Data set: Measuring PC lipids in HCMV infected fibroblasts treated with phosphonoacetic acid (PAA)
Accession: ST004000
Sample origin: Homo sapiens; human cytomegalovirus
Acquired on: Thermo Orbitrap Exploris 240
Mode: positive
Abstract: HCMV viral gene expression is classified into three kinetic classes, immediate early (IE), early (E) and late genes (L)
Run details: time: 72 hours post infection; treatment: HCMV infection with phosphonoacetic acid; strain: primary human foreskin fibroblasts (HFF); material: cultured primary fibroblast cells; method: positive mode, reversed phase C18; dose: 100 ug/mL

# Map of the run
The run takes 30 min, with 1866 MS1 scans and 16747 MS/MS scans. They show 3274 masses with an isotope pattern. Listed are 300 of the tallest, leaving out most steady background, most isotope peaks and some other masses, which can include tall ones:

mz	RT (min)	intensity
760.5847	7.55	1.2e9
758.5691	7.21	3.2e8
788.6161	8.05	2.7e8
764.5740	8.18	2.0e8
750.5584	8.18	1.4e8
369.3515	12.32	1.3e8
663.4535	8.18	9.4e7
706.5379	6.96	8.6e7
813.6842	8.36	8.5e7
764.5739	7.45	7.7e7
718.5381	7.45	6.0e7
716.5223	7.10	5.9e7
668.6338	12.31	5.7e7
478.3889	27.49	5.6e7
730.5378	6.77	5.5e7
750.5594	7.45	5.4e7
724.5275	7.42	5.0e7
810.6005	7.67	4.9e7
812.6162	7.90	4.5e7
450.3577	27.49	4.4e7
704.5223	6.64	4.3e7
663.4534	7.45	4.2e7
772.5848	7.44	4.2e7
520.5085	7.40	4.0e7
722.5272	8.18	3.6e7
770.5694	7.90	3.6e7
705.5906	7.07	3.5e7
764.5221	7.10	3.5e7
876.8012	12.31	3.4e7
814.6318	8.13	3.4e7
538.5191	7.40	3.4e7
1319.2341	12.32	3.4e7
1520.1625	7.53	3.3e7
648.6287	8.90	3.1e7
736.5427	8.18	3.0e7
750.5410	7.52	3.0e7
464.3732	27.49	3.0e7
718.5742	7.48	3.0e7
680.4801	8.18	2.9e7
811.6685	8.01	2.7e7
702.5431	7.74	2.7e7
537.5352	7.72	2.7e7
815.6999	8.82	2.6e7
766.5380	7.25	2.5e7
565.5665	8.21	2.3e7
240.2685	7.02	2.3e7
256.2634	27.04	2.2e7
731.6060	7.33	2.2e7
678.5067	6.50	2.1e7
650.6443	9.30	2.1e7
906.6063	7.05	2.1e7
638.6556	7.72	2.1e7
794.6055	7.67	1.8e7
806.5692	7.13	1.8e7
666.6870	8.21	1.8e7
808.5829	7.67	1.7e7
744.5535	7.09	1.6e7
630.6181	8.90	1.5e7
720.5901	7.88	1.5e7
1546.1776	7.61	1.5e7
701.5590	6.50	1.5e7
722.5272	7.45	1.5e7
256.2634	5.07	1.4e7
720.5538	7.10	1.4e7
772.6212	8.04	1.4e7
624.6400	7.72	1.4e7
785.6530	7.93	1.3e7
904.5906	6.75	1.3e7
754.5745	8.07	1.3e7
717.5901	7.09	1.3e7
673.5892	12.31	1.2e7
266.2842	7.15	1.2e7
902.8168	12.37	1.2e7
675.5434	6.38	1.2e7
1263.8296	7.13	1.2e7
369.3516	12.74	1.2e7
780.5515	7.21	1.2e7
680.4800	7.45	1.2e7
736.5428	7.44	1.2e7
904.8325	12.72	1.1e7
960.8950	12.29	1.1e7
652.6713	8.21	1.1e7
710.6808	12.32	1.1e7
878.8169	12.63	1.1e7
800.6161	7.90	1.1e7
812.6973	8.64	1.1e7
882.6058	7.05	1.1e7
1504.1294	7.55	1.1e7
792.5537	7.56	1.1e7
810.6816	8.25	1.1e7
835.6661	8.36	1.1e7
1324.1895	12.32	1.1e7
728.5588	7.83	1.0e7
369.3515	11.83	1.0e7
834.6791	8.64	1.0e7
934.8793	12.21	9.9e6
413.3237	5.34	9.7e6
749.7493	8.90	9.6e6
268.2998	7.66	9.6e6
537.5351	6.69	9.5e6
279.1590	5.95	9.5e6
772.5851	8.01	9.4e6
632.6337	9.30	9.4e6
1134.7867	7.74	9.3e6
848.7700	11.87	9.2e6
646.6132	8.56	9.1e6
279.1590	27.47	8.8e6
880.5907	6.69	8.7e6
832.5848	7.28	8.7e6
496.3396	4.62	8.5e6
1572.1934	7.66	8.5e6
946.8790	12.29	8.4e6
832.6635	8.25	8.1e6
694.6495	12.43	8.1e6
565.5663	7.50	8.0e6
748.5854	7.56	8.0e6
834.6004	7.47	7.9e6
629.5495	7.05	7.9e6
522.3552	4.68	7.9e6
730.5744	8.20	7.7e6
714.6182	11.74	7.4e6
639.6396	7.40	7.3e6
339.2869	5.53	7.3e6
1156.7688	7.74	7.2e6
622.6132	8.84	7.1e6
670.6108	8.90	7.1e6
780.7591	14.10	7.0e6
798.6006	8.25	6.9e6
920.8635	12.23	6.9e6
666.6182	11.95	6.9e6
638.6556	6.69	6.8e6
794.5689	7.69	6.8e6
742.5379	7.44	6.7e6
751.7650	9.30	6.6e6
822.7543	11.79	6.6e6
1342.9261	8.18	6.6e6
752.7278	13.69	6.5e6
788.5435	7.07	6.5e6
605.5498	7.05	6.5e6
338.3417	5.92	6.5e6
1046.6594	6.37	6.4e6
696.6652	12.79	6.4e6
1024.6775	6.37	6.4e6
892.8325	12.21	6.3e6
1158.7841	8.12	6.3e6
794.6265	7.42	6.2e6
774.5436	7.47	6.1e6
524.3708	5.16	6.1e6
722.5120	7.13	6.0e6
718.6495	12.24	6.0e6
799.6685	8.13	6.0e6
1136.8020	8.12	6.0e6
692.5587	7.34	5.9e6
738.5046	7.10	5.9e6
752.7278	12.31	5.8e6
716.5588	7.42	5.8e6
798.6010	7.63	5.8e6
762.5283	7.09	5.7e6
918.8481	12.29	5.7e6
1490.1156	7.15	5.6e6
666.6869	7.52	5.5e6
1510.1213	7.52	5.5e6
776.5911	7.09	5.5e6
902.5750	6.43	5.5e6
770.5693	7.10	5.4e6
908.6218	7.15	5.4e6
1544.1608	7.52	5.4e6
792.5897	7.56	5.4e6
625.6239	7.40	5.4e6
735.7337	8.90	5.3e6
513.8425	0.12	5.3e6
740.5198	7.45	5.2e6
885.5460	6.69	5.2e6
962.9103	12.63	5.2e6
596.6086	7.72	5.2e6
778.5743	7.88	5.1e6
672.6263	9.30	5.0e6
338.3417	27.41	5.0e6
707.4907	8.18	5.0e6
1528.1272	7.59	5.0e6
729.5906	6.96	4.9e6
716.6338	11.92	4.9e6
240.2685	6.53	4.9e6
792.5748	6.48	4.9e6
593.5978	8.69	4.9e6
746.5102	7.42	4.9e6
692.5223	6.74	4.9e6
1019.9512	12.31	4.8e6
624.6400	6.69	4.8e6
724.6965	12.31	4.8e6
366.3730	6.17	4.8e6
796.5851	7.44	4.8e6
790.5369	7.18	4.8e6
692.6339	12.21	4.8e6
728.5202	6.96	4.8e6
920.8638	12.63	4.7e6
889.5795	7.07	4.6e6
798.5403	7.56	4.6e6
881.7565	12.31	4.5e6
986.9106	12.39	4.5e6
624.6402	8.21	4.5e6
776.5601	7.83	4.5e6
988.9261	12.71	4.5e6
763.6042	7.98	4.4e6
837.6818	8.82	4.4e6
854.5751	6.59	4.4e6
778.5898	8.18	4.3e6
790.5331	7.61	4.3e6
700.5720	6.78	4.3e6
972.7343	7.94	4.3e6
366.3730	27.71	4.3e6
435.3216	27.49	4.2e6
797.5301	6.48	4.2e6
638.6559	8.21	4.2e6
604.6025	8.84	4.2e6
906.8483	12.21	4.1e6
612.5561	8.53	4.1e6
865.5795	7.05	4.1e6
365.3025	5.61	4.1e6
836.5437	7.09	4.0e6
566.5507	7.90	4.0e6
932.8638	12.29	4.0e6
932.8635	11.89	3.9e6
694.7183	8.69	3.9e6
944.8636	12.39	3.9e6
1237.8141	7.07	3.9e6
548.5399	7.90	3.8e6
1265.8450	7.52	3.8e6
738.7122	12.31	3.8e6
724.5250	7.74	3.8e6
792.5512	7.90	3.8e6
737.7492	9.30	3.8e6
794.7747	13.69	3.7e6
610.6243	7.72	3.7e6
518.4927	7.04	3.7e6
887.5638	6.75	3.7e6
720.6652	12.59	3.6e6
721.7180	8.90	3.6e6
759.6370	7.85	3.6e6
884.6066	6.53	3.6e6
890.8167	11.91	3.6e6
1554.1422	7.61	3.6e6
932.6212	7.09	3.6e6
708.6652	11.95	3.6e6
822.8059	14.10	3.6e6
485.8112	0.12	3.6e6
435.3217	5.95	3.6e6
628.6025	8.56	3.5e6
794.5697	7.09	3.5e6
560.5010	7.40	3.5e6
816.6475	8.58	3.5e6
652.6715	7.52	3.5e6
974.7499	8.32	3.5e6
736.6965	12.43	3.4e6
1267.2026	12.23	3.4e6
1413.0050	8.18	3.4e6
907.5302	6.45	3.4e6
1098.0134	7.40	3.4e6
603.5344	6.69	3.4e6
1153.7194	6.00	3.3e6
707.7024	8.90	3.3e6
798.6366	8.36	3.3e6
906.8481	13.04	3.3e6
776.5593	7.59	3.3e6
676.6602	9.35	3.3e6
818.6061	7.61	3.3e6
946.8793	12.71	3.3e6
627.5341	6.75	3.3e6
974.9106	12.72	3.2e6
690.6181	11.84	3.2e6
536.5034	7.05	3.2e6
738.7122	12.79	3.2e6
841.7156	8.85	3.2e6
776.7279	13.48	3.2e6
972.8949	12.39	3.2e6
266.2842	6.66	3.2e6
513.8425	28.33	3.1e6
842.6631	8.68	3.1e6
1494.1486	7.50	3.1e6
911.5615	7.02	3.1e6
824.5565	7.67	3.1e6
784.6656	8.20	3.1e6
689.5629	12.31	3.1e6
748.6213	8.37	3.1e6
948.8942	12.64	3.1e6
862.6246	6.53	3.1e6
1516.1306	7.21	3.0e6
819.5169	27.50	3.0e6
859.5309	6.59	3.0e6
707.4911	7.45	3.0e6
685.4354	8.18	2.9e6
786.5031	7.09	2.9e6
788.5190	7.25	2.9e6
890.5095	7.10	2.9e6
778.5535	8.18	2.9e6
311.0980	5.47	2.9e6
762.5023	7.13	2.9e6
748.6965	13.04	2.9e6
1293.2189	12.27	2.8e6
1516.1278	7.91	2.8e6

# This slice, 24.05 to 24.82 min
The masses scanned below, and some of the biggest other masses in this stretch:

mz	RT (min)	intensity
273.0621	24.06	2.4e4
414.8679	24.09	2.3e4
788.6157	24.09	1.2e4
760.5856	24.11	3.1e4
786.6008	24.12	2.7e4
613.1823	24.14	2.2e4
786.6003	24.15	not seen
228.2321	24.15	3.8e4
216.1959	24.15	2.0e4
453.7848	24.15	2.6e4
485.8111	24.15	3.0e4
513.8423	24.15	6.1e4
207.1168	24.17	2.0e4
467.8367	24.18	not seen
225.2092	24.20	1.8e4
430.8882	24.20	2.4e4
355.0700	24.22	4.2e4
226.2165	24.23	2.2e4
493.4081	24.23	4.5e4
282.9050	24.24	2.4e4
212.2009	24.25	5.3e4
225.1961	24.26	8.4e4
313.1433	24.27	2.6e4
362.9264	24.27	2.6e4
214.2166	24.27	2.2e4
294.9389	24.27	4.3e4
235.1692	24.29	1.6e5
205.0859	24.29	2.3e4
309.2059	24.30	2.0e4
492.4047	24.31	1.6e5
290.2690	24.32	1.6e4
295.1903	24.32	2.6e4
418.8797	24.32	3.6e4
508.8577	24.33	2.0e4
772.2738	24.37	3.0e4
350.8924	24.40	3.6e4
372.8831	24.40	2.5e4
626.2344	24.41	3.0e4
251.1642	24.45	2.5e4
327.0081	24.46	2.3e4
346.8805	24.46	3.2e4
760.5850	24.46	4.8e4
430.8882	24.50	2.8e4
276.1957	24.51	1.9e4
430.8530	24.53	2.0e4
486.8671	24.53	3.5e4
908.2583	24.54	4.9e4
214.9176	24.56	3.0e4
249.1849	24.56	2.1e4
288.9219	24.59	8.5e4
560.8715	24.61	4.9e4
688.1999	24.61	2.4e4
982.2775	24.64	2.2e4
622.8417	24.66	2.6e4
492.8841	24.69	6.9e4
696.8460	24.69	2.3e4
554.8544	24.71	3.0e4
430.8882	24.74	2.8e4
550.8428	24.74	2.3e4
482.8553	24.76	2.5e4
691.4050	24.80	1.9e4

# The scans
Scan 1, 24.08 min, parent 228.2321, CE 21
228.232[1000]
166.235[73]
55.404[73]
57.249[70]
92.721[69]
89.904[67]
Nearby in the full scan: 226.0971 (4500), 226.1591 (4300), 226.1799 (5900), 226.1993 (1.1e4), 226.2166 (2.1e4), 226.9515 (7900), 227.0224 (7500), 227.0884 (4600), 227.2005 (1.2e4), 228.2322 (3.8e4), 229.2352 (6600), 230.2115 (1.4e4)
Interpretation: Best ion formula, uncertain: C14H30NO+. This scan alone may not settle the call.

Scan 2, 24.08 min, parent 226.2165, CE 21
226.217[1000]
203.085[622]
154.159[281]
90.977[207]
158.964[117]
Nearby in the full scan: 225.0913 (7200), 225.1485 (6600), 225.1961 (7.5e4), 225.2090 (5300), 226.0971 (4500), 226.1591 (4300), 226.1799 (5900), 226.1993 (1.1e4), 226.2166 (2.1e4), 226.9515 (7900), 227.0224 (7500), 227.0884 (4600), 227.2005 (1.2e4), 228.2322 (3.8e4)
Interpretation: Best ion formula, uncertain: C14H28NO+. This scan alone may not settle the call. The spectrum may be mixed.

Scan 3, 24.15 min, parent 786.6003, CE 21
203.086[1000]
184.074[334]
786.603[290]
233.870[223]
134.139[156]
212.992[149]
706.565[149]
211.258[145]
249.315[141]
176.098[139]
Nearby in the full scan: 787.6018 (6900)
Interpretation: Best ion formula, uncertain: C44H85NO8P+. Estimated probability 0.82. Class: Glycerophospholipids.
Fragment ions: 786.603: C44H85NO8P+ (precursor) | 706.565: C43H79O5P+• | 203.086: C16H11+ | 184.074: C5H15NO4P+

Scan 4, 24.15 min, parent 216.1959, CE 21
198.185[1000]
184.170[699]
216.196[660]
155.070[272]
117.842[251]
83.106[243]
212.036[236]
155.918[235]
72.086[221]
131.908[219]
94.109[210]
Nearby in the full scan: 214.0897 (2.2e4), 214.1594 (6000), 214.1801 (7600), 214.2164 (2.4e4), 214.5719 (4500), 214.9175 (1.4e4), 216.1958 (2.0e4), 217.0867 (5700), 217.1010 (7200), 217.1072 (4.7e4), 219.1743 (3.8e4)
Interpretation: The ion is C12H26NO2+. This scan alone may not settle the call.

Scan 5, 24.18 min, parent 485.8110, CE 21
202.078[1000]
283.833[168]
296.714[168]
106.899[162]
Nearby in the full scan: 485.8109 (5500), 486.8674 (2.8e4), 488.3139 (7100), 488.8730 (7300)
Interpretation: Likely inorganic or metal-containing ion. This scan alone may not settle the call. Estimated probability 0.78.

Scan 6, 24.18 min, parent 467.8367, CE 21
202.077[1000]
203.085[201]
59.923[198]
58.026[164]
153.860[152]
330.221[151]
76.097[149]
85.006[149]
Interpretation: Likely inorganic or metal-containing ion. This scan alone may not settle the call. Estimated probability 0.78.

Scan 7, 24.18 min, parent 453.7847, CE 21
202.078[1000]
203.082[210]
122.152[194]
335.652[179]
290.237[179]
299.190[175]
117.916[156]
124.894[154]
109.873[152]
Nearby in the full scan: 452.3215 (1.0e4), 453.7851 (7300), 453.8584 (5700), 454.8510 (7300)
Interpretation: Likely inorganic or metal-containing ion. This scan alone may not settle the call. Estimated probability 0.78.

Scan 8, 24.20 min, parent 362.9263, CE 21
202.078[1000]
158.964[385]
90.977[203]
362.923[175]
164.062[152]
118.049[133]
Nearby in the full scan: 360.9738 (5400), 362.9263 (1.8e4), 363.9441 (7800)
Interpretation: Likely salt cluster ion. This scan alone may not settle the call. Estimated probability 0.85.

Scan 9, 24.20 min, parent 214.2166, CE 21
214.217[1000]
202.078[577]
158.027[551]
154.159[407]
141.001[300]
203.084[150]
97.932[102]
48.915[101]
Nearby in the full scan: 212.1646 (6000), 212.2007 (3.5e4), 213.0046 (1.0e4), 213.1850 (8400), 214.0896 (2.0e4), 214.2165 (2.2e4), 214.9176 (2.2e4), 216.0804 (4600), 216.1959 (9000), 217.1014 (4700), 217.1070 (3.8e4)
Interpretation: Best ion formula, uncertain: C13H28NO+.

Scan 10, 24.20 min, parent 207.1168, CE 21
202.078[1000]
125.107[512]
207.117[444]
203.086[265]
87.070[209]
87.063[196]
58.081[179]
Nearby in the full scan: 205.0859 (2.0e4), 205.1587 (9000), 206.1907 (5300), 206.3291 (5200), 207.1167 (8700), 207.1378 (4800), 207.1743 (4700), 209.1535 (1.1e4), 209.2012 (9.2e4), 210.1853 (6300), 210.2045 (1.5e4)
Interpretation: Best ion formula, uncertain: C16H15+. The spectrum may be mixed.

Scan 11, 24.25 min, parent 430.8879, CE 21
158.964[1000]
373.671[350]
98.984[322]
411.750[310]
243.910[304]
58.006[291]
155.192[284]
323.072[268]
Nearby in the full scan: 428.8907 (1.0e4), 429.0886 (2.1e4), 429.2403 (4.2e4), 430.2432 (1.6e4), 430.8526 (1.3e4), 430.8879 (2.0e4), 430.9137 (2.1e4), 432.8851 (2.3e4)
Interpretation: Likely inorganic or metal-containing ion. Estimated probability 0.65. The spectrum may be mixed.

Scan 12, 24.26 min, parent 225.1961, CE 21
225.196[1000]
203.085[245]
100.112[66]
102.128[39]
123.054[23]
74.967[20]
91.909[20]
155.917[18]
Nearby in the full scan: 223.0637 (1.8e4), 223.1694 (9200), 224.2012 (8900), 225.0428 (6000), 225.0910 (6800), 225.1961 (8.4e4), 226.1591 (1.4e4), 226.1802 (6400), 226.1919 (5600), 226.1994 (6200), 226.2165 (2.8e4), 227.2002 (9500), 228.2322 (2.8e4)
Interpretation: The ion is C13H25N2O+. This scan alone may not settle the call.

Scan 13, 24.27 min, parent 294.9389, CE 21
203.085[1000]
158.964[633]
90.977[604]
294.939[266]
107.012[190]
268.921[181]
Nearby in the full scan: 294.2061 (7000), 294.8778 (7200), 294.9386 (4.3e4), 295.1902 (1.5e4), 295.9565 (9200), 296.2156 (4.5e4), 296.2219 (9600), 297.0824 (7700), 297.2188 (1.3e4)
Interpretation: Likely salt cluster ion. Estimated probability 0.94.

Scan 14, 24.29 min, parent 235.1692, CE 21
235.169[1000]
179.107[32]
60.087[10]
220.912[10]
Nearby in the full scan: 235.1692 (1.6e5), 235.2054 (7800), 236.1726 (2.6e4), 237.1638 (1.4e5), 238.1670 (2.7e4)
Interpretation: The ion is C15H23O2+. Estimated probability 0.93.
Fragment ions: 235.169: C15H23O2+ (precursor) | 179.107: C11H15O2+

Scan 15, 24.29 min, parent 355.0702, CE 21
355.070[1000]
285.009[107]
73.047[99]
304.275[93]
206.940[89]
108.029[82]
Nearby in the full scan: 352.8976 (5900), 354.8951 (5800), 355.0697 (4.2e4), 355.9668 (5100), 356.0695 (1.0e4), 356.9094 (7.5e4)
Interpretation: Likely siloxane background ion. This scan alone may not settle the call. Estimated probability 0.93.

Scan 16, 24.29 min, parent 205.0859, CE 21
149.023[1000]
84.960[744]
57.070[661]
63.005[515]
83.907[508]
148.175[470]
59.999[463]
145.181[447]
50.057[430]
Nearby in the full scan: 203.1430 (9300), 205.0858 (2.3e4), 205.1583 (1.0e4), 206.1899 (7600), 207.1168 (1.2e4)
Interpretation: Best ion formula, uncertain: C12H13O3+.

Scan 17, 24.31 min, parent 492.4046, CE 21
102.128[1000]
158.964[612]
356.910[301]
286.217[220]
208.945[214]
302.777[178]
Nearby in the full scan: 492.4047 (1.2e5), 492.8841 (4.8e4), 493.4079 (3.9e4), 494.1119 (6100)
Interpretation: Best ion formula, uncertain: C30H54NO4+.

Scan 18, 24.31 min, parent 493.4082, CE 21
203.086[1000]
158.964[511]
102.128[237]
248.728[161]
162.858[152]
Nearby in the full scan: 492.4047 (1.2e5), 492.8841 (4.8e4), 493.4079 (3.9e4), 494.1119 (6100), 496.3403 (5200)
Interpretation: Best ion formula, uncertain: C30H54NO4+. What was isolated is the M+1 isotope of that ion. The spectrum may be mixed.

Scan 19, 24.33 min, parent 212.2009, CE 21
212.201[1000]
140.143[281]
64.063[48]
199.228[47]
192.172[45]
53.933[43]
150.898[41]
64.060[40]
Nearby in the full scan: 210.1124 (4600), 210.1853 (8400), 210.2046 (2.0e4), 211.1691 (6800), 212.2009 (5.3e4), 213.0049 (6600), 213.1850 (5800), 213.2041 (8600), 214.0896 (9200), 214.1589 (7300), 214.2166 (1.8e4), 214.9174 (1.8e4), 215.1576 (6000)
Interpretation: Best ion formula, uncertain: C13H26NO+. Estimated probability 0.56.
Fragment ions: 212.201: C13H26NO+ (precursor) | 140.143: C9H18N+

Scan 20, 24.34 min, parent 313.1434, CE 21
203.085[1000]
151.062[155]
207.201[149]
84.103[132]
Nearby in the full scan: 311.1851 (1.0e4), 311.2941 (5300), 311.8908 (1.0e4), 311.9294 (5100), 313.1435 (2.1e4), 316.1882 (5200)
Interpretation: Best ion formula, uncertain: C19H21O4+. Estimated probability 0.86.
Fragment ions: 203.085: C16H11+

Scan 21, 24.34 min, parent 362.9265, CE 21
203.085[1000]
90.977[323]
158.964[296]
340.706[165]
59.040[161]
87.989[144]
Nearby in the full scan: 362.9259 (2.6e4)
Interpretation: Likely salt cluster ion. Estimated probability 0.86.

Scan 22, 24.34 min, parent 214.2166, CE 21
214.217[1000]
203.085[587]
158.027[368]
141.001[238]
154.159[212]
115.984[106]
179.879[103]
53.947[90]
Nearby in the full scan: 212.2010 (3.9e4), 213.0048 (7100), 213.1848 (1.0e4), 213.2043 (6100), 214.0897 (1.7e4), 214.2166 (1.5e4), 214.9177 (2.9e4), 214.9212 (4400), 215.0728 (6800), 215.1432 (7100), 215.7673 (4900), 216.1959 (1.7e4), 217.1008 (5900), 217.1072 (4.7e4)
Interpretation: Best ion formula, uncertain: C13H28NO+. The call may need more than this one scan. The spectrum may be mixed.

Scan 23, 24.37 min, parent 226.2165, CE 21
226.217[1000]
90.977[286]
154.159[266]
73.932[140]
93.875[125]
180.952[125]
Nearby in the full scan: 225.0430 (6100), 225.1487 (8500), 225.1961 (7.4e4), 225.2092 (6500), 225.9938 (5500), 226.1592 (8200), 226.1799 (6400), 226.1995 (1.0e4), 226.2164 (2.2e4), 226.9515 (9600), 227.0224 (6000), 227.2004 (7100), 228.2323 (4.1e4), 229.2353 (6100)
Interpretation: Best ion formula, uncertain: C14H28NO+. This scan alone may not settle the call. The spectrum may be mixed.

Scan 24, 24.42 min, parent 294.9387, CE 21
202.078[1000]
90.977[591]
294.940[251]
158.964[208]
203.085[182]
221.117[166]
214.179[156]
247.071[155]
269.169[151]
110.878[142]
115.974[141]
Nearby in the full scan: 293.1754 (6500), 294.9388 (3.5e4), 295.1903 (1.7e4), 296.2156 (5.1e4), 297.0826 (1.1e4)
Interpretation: Likely salt cluster ion. Estimated probability 0.95.

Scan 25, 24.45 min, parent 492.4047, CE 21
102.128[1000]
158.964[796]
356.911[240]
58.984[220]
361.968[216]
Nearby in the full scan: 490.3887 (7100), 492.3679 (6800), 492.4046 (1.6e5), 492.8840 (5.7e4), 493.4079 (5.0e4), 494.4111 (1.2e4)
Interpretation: Best ion formula, uncertain: C30H54NO4+. Some main peaks are unassigned, so the spectrum may be mixed.

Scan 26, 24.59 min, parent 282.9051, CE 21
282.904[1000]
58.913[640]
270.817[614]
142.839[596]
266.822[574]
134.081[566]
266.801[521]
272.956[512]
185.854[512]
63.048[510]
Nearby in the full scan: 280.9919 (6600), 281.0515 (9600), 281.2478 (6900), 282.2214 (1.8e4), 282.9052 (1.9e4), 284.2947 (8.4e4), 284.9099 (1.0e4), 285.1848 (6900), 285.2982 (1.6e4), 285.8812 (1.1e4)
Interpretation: Likely inorganic or metal-containing ion. Estimated probability 0.65.

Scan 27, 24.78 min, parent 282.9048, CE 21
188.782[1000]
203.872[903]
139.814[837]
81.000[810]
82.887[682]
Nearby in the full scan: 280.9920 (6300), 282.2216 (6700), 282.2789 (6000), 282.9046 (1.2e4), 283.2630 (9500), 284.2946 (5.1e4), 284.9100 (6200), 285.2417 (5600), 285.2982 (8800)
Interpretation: Likely inorganic or metal-containing ion. Estimated probability 0.65. The spectrum may be mixed.

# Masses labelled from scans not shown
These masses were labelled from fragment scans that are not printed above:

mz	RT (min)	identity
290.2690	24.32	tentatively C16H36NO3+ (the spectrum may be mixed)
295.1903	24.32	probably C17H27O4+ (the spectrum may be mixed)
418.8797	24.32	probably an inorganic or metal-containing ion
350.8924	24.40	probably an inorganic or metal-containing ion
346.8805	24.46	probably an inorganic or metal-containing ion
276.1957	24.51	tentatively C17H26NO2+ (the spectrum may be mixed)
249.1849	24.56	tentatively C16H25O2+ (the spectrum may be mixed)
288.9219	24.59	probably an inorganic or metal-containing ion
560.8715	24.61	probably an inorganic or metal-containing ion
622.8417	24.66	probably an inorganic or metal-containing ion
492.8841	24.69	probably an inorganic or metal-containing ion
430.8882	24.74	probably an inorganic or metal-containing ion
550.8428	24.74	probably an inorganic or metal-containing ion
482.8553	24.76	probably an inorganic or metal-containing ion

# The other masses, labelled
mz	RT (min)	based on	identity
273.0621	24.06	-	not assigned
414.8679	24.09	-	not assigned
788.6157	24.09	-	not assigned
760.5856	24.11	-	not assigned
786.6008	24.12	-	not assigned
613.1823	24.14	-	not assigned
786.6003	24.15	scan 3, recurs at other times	tentatively C44H85NO8P+ (not in the survey scan, so doubtful) (perhaps background, or a peak's tail)
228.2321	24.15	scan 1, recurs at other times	tentatively C14H30NO+ (perhaps background, or a peak's tail)
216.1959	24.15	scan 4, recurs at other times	probably C12H26NO2+ (perhaps background, or a peak's tail)
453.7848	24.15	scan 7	probably an inorganic or metal-containing ion
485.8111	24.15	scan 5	probably an inorganic or metal-containing ion
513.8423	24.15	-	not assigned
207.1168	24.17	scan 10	tentatively C16H15+ (the spectrum may be mixed)
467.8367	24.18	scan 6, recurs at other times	probably an inorganic or metal-containing ion (not in the survey scan, so doubtful) (perhaps background, or a peak's tail)
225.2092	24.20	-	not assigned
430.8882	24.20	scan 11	probably an inorganic or metal-containing ion
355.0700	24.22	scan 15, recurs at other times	probably a siloxane background ion (perhaps background, or a peak's tail)
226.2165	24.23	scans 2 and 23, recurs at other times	tentatively C14H28NO+ (the spectrum may be mixed) (perhaps background, or a peak's tail)
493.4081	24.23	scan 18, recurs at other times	perhaps an isotope peak of C30H54NO4+ (perhaps background, or a peak's tail)
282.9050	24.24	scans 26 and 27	probably an inorganic or metal-containing ion
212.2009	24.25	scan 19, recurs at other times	tentatively C13H26NO+ (perhaps background, or a peak's tail)
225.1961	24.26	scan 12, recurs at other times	probably C13H25N2O+ (perhaps background, or a peak's tail)
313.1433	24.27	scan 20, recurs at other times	tentatively C19H21O4+ (perhaps background, or a peak's tail)
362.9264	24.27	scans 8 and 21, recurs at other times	probably a salt cluster ion (perhaps background, or a peak's tail)
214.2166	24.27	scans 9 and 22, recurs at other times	tentatively C13H28NO+ (perhaps background, or a peak's tail)
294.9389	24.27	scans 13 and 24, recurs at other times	probably a salt cluster ion (perhaps background, or a peak's tail)
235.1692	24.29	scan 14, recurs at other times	C15H23O2+ (perhaps background, or a peak's tail)
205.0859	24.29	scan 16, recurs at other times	tentatively C12H13O3+ (perhaps background, or a peak's tail)
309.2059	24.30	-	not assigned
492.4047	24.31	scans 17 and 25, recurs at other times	tentatively C30H54NO4+ (perhaps background, or a peak's tail)
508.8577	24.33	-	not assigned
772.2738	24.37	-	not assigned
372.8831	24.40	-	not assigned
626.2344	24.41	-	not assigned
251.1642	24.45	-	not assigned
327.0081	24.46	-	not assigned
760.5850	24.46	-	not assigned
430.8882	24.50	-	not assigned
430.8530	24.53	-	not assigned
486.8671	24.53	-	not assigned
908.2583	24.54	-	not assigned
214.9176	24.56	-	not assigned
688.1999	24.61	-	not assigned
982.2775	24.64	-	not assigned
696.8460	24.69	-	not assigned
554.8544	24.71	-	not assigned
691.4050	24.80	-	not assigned